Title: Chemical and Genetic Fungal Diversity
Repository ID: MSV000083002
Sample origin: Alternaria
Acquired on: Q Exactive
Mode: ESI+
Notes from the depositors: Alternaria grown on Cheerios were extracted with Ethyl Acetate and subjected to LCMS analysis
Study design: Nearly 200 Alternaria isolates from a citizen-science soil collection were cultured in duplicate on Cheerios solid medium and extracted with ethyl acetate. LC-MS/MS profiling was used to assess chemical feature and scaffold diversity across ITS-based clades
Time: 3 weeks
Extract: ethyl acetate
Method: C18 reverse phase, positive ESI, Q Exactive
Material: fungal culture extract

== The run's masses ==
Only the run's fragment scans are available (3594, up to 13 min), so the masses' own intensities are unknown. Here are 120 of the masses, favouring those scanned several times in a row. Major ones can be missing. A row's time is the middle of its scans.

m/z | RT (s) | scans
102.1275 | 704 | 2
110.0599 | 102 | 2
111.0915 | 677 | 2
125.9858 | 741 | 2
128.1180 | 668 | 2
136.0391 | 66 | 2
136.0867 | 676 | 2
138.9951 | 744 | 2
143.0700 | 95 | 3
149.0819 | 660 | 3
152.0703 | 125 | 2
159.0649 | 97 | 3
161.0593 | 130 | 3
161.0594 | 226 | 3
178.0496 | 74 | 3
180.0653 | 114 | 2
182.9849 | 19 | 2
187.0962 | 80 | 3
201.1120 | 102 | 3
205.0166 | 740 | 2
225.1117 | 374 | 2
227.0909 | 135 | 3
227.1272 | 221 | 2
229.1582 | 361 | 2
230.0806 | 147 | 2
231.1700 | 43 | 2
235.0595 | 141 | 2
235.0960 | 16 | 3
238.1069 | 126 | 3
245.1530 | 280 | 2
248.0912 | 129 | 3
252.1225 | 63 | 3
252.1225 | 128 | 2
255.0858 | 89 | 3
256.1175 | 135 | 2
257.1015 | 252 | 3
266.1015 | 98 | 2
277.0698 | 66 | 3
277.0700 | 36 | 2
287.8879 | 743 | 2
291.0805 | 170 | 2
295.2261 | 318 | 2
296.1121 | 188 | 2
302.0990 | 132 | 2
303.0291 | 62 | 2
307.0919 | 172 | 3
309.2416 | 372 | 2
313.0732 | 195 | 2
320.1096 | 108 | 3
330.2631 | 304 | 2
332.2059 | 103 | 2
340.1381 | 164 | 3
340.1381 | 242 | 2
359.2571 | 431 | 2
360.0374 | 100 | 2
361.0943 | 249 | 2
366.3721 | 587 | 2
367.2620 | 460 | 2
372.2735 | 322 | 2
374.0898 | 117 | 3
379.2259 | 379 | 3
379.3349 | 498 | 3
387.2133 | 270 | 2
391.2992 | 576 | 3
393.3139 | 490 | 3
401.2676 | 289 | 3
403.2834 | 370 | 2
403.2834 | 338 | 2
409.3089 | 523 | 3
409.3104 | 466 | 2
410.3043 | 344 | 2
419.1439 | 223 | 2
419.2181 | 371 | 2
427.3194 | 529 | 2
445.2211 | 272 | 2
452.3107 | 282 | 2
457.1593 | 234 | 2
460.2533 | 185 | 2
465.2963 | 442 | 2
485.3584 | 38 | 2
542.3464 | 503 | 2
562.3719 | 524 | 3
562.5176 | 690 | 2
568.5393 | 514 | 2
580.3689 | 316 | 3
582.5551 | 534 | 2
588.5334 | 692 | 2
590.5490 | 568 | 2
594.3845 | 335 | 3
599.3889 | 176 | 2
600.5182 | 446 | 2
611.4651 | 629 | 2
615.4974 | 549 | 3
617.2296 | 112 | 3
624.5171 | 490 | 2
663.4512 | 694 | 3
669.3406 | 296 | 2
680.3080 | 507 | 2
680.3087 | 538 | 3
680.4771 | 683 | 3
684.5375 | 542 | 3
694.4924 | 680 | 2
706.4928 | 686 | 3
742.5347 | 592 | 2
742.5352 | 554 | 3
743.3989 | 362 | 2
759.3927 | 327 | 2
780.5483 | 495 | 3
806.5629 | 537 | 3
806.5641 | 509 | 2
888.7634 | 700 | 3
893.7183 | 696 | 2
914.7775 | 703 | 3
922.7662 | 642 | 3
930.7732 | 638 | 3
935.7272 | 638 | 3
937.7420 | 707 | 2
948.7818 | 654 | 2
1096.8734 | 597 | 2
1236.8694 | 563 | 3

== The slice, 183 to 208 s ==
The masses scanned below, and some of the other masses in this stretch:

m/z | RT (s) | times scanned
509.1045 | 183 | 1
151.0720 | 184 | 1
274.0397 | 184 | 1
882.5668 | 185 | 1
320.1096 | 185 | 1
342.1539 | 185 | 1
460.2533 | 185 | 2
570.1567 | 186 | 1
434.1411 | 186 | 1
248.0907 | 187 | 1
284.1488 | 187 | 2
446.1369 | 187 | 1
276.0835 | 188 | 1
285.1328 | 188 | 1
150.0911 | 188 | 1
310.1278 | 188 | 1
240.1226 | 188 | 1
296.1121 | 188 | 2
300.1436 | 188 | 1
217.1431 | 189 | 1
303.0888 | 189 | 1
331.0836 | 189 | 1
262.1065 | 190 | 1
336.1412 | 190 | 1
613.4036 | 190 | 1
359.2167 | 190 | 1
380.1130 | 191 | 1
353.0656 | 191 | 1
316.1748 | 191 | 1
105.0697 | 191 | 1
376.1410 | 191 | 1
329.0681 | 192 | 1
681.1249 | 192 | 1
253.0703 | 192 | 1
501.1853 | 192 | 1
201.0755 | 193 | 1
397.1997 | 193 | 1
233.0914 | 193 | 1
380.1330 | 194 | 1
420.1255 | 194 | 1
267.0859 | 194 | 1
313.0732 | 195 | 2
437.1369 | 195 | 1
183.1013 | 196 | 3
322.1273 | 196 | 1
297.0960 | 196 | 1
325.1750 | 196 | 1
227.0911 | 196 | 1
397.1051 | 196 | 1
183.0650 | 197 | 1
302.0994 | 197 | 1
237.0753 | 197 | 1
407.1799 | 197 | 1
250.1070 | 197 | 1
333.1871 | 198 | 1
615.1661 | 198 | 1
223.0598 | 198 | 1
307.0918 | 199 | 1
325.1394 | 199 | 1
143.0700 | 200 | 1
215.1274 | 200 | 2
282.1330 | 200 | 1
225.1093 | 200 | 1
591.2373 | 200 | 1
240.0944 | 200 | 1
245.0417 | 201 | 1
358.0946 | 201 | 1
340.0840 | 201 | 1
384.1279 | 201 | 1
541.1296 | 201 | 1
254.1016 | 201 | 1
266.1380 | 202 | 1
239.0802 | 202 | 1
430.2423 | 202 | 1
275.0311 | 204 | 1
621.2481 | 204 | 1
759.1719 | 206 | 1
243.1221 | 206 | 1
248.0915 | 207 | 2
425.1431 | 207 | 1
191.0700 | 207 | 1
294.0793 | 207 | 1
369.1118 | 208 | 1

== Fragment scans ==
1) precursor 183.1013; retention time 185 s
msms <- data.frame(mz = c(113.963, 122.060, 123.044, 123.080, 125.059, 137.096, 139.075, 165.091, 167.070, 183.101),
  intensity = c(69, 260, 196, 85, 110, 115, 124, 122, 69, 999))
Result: Likely formula C10H14O3 ([M+H]+, ion C10H15O3+). Confidence 0.76.
Assigned peaks:
123.044 C7H7O2+ (C3H8O lost)
123.080 C8H11O+ (C2H4O2 lost)
125.059 C7H9O2+ (C3H6O lost)
137.096 C9H13O+ (CH2O2 lost)
139.075 C8H11O2+ (C2H4O lost)
165.091 C10H13O2+ (H2O lost)
167.070 C9H11O3+ (CH4 lost)
183.101 C10H15O3+ (precursor)

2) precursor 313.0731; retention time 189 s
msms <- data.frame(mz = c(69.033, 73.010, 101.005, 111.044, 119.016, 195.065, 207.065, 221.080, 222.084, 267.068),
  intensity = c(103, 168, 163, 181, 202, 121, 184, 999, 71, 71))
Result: The ion is C14H17O6S+. Confidence 0.96. Likely class: Benzopyrans.
Assigned peaks:
69.033 C4H5O+
73.010 C3H5S+
101.005 C4H5OS+
111.044 C6H7O2+
119.016 C4H7O2S+
195.065 C10H11O4+
207.065 C11H11O4+
221.080 C12H13O4+ (C2H4O2S lost)
267.068 C13H15O4S+ (CH2O2 lost)

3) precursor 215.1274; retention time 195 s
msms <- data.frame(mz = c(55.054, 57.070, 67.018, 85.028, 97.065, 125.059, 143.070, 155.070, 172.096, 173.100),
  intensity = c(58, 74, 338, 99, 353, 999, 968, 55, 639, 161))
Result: Likely formula C11H18O4 ([M+H]+, ion C11H19O4+). Confidence 0.88.
Assigned peaks:
55.054 C4H7+
57.070 C4H9+
67.018 C4H3O+
85.028 C4H5O2+
97.065 C6H9O+
125.059 C7H9O2+ (C4H10O2 lost)
143.070 C7H11O3+ (C4H8O lost)
155.070 C8H11O3+ (C3H8O lost)

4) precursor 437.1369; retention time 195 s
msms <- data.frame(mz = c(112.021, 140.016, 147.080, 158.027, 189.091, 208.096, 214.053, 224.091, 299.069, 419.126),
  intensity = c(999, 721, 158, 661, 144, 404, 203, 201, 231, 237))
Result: Losses from the precursor: H2O to 419.126. Ranked ion formulas (unconfirmed): C20H25N2O7S+ 0.84. The first would be C20H24N2O7S as [M+H]+. Under C20H25N2O7S+: fragments: 419.126 C20H23N2O6S+, 299.069 C12H15N2O5S+, 224.091 C11H14NO4+, 214.053 C9H12NO3S+, 208.096 C11H14NO3+, 189.091 C12H13O2+, 158.027 C6H8NO2S+, 147.080 C10H11O+, 140.016 C6H6NOS+, 112.021 C5H6NS+. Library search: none.

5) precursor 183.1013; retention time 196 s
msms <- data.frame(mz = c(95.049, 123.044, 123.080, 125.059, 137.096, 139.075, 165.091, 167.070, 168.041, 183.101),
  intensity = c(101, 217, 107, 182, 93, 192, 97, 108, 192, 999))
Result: Likely formula C10H14O3 ([M+H]+, ion C10H15O3+). Confidence 0.85.
Assigned peaks:
95.049 C6H7O+ (C4H8O2 lost)
123.044 C7H7O2+ (C3H8O lost)
123.080 C8H11O+ (C2H4O2 lost)
125.059 C7H9O2+ (C3H6O lost)
137.096 C9H13O+ (CH2O2 lost)
139.075 C8H11O2+ (C2H4O lost)
165.091 C10H13O2+ (H2O lost)
167.070 C9H11O3+ (CH4 lost)
183.101 C10H15O3+ (precursor)

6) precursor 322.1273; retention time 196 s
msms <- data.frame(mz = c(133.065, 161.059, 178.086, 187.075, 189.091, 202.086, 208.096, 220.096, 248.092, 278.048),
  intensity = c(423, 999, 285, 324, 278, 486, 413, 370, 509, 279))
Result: The ion is C16H20NO6+. Confidence 0.99.
Assigned peaks:
133.065 C9H9O+
161.059 C10H9O2+
178.086 C10H12NO2+
187.075 C12H11O2+
189.091 C12H13O2+
202.086 C12H12NO2+
208.096 C11H14NO3+
220.096 C12H14NO3+
248.092 C13H14NO4+ (C3H6O2 lost)

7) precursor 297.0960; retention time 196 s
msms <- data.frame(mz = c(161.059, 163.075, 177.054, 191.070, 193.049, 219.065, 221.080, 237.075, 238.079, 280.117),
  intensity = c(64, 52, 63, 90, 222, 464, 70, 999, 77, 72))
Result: Likely formula C14H16O7 ([M+H]+, ion C14H17O7+). Confidence 0.94.
Assigned peaks:
161.059 C10H9O2+
163.075 C10H11O2+
177.054 C10H9O3+
191.070 C11H11O3+
193.049 C10H9O4+
219.065 C12H11O4+ (C2H6O3 lost)
221.080 C12H13O4+ (C2H4O3 lost)
237.075 C12H13O5+ (C2H4O2 lost)

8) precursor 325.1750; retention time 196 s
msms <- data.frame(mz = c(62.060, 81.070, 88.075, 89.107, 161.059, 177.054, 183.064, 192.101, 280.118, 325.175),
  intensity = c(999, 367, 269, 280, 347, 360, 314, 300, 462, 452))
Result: Best ion formula, uncertain: C16H25N2O5+. This scan alone may not settle the call. Confidence 0.78.
Assigned peaks:
62.060 C2H8NO+
81.070 C6H9+
88.075 C4H10NO+
89.107 C4H13N2+
161.059 C10H9O2+
177.054 C10H9O3+
183.064 C9H11O4+
192.101 C11H14NO2+
280.118 C14H18NO5+ (C2H7N lost)
325.175 C16H25N2O5+ (precursor)

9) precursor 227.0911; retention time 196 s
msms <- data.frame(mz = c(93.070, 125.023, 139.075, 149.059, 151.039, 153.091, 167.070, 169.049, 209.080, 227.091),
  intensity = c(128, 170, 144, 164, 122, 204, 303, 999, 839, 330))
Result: Likely formula C11H14O5 ([M+H]+, ion C11H15O5+). Confidence 0.76.
Assigned peaks:
93.070 C7H9+
125.023 C6H5O3+
139.075 C8H11O2+ (C3H4O3 lost)
149.059 C9H9O2+ (C2H6O3 lost)
151.039 C8H7O3+ (C3H8O2 lost)
153.091 C9H13O2+ (C2H2O3 lost)
167.070 C9H11O3+ (C2H4O2 lost)
169.049 C8H9O4+ (C3H6O lost)
209.080 C11H13O4+ (H2O lost)
227.091 C11H15O5+ (precursor)

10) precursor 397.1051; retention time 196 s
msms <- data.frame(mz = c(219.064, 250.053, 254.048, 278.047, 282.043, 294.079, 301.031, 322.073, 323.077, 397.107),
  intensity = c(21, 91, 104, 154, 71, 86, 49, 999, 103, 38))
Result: Losses from the precursor: C2H5NO2 to 322.073. Ranked ion formulas (unconfirmed): C19H18N4O4P+ 0.18. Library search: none.

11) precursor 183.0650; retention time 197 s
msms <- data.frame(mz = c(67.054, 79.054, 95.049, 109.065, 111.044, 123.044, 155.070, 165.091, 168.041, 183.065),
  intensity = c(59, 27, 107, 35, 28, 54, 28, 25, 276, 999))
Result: The ion is C9H11O4+. Confidence 0.99.
Assigned peaks:
67.054 C5H7+
79.054 C6H7+
95.049 C6H7O+ (C3H4O3 lost)
109.065 C7H9O+ (C2H2O3 lost)
111.044 C6H7O2+ (C3H4O2 lost)
123.044 C7H7O2+ (C2H4O2 lost)
155.070 C8H11O3+ (CO lost)
168.041 C8H8O4+•
183.065 C9H11O4+ (precursor)

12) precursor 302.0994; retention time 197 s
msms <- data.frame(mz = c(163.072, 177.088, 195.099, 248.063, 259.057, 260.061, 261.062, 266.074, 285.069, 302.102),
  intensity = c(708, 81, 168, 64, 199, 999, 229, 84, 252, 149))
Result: Best ion formula, uncertain: C14H17NNaO5+. This scan alone may not settle the call.

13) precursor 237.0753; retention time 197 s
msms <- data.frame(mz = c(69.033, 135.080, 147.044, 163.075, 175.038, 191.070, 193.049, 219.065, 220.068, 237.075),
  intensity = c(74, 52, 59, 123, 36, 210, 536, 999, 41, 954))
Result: The ion is C12H13O5+. Confidence 1.00. Likely class: Organooxygen compounds.
Assigned peaks:
69.033 C4H5O+
135.080 C9H11O+
147.044 C9H7O2+ (C3H6O3 lost)
163.075 C10H11O2+ (C2H2O3 lost)
191.070 C11H11O3+ (CH2O2 lost)
193.049 C10H9O4+ (C2H4O lost)
219.065 C12H11O4+ (H2O lost)
237.075 C12H13O5+ (precursor)

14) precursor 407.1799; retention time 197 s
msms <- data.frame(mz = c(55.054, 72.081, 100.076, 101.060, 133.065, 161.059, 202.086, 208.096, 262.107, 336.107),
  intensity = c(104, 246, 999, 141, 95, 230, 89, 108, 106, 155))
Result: Ranked ion formulas (unconfirmed): C20H27N2O7+ 0.57. The first would be C20H26N2O7 as [M+H]+. Under C20H27N2O7+: fragment formulas: 336.107 C16H18NO7+, 262.107 C14H16NO4+, 208.096 C11H14NO3+, 202.086 C12H12NO2+, 161.059 C10H9O2+, 133.065 C9H9O+, 101.060 C5H9O2+, 100.076 C5H10NO+, 72.081 C4H10N+, 55.054 C4H7+. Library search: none.

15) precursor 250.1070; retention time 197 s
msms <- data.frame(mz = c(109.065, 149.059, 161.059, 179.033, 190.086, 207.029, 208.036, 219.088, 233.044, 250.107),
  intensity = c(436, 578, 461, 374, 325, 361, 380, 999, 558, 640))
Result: The ion is C13H16NO4+. Confidence 0.98.
Assigned peaks:
109.065 C7H9O+
149.059 C9H9O2+
161.059 C10H9O2+ (C3H7NO2 lost)
179.033 C9H7O4+ (C4H9N lost)
190.086 C11H12NO2+ (C2H4O2 lost)
219.088 C12H13NO3+•
250.107 C13H16NO4+ (precursor)

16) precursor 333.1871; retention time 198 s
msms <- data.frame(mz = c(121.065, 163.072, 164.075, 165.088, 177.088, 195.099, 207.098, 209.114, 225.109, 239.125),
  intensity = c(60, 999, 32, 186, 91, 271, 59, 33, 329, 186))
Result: Likely formula C12H24N6O5 ([M+H]+, ion C12H25N6O5+). Confidence 0.98.
Possible structures for C12H24N6O5 [M+H]+ (probability):
COCN(COC)c1nc(NCO)nc(N(COC)COC)n1 (47%)
COCNc1nc(N(CO)COC)nc(N(COC)COC)n1 (30%)
not listed (23%)
Assigned peaks:
121.065 C8H9O+
163.072 C6H7N6+
165.088 C6H9N6+
177.088 C7H9N6+
239.125 C9H15N6O2+

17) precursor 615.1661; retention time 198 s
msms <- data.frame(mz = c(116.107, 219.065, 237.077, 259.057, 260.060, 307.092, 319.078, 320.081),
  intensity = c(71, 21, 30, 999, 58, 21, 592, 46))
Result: Comes out with scan 7, and the two masses fit one molecule, C14H16O7, as [M+H]+ there and [2M+Na]+ here. So this ion is probably C28H32NaO14+.
Assigned peaks:
259.057 C12H12NaO5+
319.078 C14H16NaO7+

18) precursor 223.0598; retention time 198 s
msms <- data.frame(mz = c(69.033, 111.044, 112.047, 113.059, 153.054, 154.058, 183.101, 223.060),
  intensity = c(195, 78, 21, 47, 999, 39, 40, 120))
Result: Likely formula C11H10O5 ([M+H]+, ion C11H11O5+). Confidence 0.78.
Assigned peaks:
69.033 C4H5O+
111.044 C6H7O2+
153.054 C8H9O3+ (C3H2O2 lost)
223.060 C11H11O5+ (precursor)

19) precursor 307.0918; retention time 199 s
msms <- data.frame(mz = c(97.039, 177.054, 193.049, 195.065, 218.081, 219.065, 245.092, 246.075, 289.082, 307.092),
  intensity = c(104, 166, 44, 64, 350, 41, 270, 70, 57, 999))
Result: The ion is C14H15N2O6+. Confidence 0.99.
Assigned peaks:
97.039 C4H5N2O+
177.054 C10H9O3+
193.049 C10H9O4+
195.065 C10H11O4+
218.081 C12H12NO3+ (C2H3NO3 lost)
219.065 C12H11O4+ (C2H4N2O2 lost)
245.092 C13H13N2O3+ (CH2O3 lost)
246.075 C13H12NO4+ (CH3NO2 lost)
289.082 C14H13N2O5+ (H2O lost)
307.092 C14H15N2O6+ (precursor)

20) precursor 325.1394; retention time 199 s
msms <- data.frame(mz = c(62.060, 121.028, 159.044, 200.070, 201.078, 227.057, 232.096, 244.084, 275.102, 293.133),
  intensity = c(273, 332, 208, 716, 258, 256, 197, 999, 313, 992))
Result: Fragments with one fitting formula: 62.060 C2H8NO+. No confident formula. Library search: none.

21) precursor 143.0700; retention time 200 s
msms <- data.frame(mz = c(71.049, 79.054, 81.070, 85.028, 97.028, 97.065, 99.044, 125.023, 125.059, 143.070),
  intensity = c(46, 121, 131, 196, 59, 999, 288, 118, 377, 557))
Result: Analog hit: Phloroglucinol | Oc1cc(O)cc(O)c1 | [M+H]+ | delta +16.0313 | +CH4. 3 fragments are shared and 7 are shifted. So [M+H]+ of C7H10O3. The link is tentative.
Assigned peaks:
71.049 C4H7O+ (C3H4O2 lost)
85.028 C4H5O2+ (C3H6O lost)
97.065 C6H9O+ (CH2O2 lost)
99.044 C5H7O2+ (C2H4O lost)
125.059 C7H9O2+ (H2O lost)
143.070 C7H11O3+ (precursor)

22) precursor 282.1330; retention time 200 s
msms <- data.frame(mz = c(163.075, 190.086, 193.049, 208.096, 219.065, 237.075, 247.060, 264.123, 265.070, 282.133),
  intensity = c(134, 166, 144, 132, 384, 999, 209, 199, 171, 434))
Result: Likely formula C14H19NO5 ([M+H]+, ion C14H20NO5+). Confidence 0.78.
Assigned peaks:
163.075 C10H11O2+
190.086 C11H12NO2+ (C3H8O3 lost)
193.049 C10H9O4+ (C4H11NO lost)
208.096 C11H14NO3+ (C3H6O2 lost)
219.065 C12H11O4+
237.075 C12H13O5+ (C2H7N lost)
264.123 C14H18NO4+ (H2O lost)
282.133 C14H20NO5+ (precursor)

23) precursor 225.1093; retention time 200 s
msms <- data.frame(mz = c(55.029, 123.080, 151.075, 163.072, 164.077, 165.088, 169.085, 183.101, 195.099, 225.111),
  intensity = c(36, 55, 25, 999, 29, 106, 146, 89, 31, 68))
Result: Losses from the precursor: C2H4O2 to 165.088. Ranked ion formulas (unconfirmed): C10H18NaO4+ 0.35. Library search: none.

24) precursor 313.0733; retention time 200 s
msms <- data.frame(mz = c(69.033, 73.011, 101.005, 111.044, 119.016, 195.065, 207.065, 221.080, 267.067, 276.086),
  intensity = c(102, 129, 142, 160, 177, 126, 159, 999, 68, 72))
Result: Likely formula C14H16O6S ([M+H]+, ion C14H17O6S+). Confidence 0.92. Likely class: Benzopyrans.
Assigned peaks:
69.033 C4H5O+
73.011 C3H5S+
101.005 C4H5OS+
111.044 C6H7O2+
119.016 C4H7O2S+
195.065 C10H11O4+
207.065 C11H11O4+
221.080 C12H13O4+ (C2H4O2S lost)
267.067 C13H15O4S+ (CH2O2 lost)

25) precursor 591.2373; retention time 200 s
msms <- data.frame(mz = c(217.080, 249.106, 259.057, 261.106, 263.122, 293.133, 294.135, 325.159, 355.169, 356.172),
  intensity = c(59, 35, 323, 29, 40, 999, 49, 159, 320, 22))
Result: Best ion formula, uncertain: C28H40NaO12+. This scan alone may not settle the call. Confidence 0.51.
Assigned peaks:
259.057 C12H12NaO5+
293.133 C23H17+
325.159 C24H21O+
355.169 C25H23O2+

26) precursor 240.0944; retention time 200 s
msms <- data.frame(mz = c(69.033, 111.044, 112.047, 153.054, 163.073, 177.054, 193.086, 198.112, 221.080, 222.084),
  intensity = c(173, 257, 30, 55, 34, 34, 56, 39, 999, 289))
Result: Likely formula C12H14O5 ([M+H]+, ion C12H15O5+). The selected precursor is its M+1 isotope peak. Confidence 0.80.

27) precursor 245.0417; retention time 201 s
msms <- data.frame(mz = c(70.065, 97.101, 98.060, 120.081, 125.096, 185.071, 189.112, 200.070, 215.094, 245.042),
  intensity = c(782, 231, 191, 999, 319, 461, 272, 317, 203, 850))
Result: Comes out with scan 18, and the two masses fit one molecule, C11H10O5, as [M+H]+ there and [M+Na]+ here. Going by this scan only: Fragments with one fitting formula: 98.060 C5H8NO+, 70.065 C4H8N+. No confident formula. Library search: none.

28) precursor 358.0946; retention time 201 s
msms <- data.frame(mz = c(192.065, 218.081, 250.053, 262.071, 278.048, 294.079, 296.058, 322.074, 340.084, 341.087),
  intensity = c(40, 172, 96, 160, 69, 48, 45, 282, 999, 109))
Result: Best formula C15H19NO7S as [M+H]+; not identified further.
Assigned peaks:
192.065 C10H10NO3+
218.081 C12H12NO3+
250.053 C12H12NO3S+
262.071 C13H12NO5+
278.048 C13H12NO4S+
294.079 C14H16NO4S+ (CH2O2 + H2O lost)
296.058 C13H14NO5S+ (C2H6O2 lost)
322.074 C15H16NO5S+ (2 H2O lost)
340.084 C15H18NO6S+ (H2O lost)

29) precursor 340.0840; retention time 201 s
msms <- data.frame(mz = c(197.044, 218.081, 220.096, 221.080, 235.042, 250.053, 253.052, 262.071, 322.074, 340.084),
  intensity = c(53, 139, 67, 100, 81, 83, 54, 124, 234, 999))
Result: Comes out with scan 28, and together they fit one molecule, C15H19NO7S, as [M+H]+ there and [M+H-H2O]+ here. That would make the ion C15H18NO6S+.
Assigned peaks:
197.044 C9H9O5+
218.081 C12H12NO3+
220.096 C12H14NO3+
221.080 C12H13O4+
235.042 C12H11O3S+
250.053 C12H12NO3S+ (C3H6O3 lost)
253.052 C12H13O4S+ (C3H5NO2 lost)
262.071 C13H12NO5+ (C2H6OS lost)
322.074 C15H16NO5S+ (H2O lost)
340.084 C15H18NO6S+ (precursor)

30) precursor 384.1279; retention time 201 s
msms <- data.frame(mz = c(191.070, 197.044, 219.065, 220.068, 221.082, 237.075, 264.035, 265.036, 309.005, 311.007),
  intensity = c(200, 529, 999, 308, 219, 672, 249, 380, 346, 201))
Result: Best ion formula, uncertain: C17H22NO9+. Confidence 0.86.
Assigned peaks:
191.070 C11H11O3+
197.044 C9H9O5+
219.065 C12H11O4+
221.082 C15H11NO+•
237.075 C12H13O5+
264.035 C8H10NO9+

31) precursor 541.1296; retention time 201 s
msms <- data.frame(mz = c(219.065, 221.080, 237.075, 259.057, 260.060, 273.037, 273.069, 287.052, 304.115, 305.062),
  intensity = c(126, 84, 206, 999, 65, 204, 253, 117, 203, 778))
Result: Best ion formula, uncertain: C25H26NaO12+. Confidence 0.82.
Assigned peaks:
219.065 C12H11O4+
221.080 C12H13O4+
237.075 C12H13O5+
259.057 C12H12NaO5+
273.037 C12H10NaO6+
287.052 C13H12NaO6+
304.115 C13H20O8+•
305.062 C13H14NaO7+

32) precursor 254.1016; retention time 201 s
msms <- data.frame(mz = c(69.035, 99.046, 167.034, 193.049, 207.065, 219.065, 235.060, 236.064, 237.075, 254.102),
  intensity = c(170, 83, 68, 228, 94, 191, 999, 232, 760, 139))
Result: Likely formula C12H12O5 ([M+NH4]+, ion C12H16NO5+). Some main peaks are unassigned, so the spectrum may be mixed.

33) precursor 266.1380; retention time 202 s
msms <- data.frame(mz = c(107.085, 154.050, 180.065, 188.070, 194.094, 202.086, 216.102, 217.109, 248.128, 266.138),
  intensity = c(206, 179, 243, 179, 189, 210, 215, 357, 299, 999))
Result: The ion is C14H20NO4+. Confidence 1.00.
Assigned peaks:
107.085 C8H11+
154.050 C7H8NO3+
180.065 C9H10NO3+ (C5H10O lost)
188.070 C11H10NO2+
194.094 C11H14O3+•
202.086 C12H12NO2+
216.102 C13H14NO2+
217.109 C13H15NO2+•
248.128 C14H18NO3+ (H2O lost)
266.138 C14H20NO4+ (precursor)

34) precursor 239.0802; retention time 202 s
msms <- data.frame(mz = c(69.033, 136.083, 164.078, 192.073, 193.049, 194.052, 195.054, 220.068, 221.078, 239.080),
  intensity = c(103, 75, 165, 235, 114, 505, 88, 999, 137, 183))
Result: Fragments with one fitting formula: 69.033 C4H5O+. No confident formula. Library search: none.

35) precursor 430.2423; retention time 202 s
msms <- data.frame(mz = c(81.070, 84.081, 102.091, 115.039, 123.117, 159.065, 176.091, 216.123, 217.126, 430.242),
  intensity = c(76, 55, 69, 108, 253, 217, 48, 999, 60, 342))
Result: The ion is C21H36NO8+. Confidence 0.99. Likely class: Carboxylic acids and derivatives.
Assigned peaks:
81.070 C6H9+
84.081 C5H10N+
102.091 C5H12NO+
115.039 C5H7O3+
123.117 C9H15+
159.065 C7H11O4+
176.091 C7H14NO4+
216.123 C10H18NO4+
430.242 C21H36NO8+ (precursor)

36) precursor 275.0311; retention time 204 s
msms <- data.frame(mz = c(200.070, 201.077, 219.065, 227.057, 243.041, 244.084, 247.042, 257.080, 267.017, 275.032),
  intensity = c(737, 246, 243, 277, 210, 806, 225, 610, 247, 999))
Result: Elutes with scan 32, and the two masses fit one molecule, C12H12O5, as [M+NH4]+ there and [M+K]+ here. That would make the ion C12H12KO5+.

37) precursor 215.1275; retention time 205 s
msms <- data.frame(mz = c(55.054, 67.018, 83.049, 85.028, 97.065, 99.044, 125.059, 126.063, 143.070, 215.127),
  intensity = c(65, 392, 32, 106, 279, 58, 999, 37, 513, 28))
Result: Likely formula C11H18O4 ([M+H]+, ion C11H19O4+). Confidence 0.88.
Assigned peaks:
55.054 C4H7+
67.018 C4H3O+
85.028 C4H5O2+
97.065 C6H9O+
99.044 C5H7O2+
125.059 C7H9O2+ (C4H10O2 lost)
143.070 C7H11O3+ (C4H8O lost)
215.127 C11H19O4+ (precursor)

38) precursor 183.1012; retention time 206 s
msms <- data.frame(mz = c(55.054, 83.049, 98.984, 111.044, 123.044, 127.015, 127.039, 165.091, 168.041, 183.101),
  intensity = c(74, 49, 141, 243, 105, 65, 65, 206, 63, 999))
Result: The ion is C10H15O3+. Confidence 1.00.
Assigned peaks:
55.054 C4H7+
83.049 C5H7O+
111.044 C6H7O2+ (C4H8O lost)
123.044 C7H7O2+ (C3H8O lost)
127.039 C6H7O3+ (C4H8 lost)
165.091 C10H13O2+ (H2O lost)
183.101 C10H15O3+ (precursor)

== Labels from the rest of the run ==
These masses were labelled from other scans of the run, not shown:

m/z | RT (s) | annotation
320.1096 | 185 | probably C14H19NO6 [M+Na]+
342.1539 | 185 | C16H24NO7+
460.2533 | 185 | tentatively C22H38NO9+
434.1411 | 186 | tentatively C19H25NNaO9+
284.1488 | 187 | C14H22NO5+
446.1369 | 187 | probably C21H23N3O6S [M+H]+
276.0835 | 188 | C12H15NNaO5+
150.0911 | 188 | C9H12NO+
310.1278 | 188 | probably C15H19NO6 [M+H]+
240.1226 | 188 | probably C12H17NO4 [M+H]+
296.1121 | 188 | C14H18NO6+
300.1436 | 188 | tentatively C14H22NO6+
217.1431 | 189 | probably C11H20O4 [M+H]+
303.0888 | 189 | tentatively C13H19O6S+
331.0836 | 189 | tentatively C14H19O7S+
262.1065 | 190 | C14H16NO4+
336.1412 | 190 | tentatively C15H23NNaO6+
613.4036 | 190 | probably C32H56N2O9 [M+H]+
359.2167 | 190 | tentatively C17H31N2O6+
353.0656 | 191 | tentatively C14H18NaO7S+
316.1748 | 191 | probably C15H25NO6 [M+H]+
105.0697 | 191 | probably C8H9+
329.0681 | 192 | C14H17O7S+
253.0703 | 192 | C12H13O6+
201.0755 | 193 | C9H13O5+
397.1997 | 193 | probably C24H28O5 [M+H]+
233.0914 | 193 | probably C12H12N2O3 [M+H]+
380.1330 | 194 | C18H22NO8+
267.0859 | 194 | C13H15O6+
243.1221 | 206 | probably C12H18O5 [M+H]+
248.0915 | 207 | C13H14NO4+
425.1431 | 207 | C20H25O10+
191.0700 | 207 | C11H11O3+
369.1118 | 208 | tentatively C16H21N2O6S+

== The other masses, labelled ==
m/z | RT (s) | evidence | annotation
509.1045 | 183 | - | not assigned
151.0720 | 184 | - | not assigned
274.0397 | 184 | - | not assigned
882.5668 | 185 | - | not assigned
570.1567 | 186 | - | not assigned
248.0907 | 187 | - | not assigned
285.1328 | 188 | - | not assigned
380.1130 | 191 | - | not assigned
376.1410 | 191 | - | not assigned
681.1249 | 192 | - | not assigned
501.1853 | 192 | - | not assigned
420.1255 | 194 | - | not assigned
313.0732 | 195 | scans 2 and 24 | probably C14H16O6S [M+H]+
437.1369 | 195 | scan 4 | not assigned
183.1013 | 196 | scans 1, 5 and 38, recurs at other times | probably C10H14O3 [M+H]+ (perhaps background, or a peak's tail)
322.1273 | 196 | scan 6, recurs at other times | C16H20NO6+ (perhaps background, or a peak's tail)
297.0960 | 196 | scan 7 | probably C14H16O7 [M+H]+
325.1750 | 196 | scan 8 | tentatively C16H25N2O5+
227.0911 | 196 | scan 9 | probably C11H14O5 [M+H]+
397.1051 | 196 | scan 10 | not assigned
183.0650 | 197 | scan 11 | C9H11O4+
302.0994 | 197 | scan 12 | tentatively C14H17NNaO5+
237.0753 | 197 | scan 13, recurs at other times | C12H13O5+ (perhaps background, or a peak's tail)
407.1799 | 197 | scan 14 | not assigned
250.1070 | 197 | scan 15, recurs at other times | C13H16NO4+ (perhaps background, or a peak's tail)
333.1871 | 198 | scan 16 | probably C12H24N6O5 [M+H]+
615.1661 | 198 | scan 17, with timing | probably [2M+Na]+ of the molecule that gives 297.0960 (C14H16O7)
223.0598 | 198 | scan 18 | probably C11H10O5 [M+H]+
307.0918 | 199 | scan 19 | C14H15N2O6+
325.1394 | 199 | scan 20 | not assigned
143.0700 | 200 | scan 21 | probably C7H10O3 [M+H]+
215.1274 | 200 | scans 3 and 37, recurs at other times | probably C11H18O4 [M+H]+ (perhaps background, or a peak's tail)
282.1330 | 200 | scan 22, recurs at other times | probably C14H19NO5 [M+H]+ (perhaps background, or a peak's tail)
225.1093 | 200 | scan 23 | not assigned
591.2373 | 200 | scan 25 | tentatively C28H40NaO12+
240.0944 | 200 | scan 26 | perhaps an isotope peak of C12H15O5+
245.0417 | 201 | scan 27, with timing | probably [M+Na]+ of the molecule that gives 223.0598 (C11H10O5)
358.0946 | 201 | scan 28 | probably C15H19NO7S [M+H]+
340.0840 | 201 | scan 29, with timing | probably [M+H-H2O]+ of the molecule that gives 358.0946 (C15H19NO7S)
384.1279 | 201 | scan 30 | tentatively C17H22NO9+
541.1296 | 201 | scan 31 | tentatively C25H26NaO12+
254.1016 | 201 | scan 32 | probably C12H12O5 [M+NH4]+ (the spectrum may be mixed)
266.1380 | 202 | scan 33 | C14H20NO4+
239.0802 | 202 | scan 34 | not assigned
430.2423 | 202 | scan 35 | C21H36NO8+
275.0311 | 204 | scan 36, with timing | probably [M+K]+ of the molecule that gives 254.1016 (C12H12O5)
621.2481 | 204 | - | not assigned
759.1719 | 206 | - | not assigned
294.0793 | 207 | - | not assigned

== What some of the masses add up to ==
- At 196 s, 2 masses probably come from one molecule, C14H16O7: 297.0960 [M+H]+ and 615.1661 [2M+Na]+.
- At 198 s, 2 masses probably come from one molecule, C11H10O5: 223.0598 [M+H]+ and 245.0417 [M+Na]+.
- At 201 s, 2 masses probably come from one molecule, C15H19NO7S: 358.0946 [M+H]+ and 340.0840 [M+H-H2O]+.
- At 201 s, 2 masses probably come from one molecule, C12H12O5: 254.1016 [M+NH4]+ and 275.0311 [M+K]+.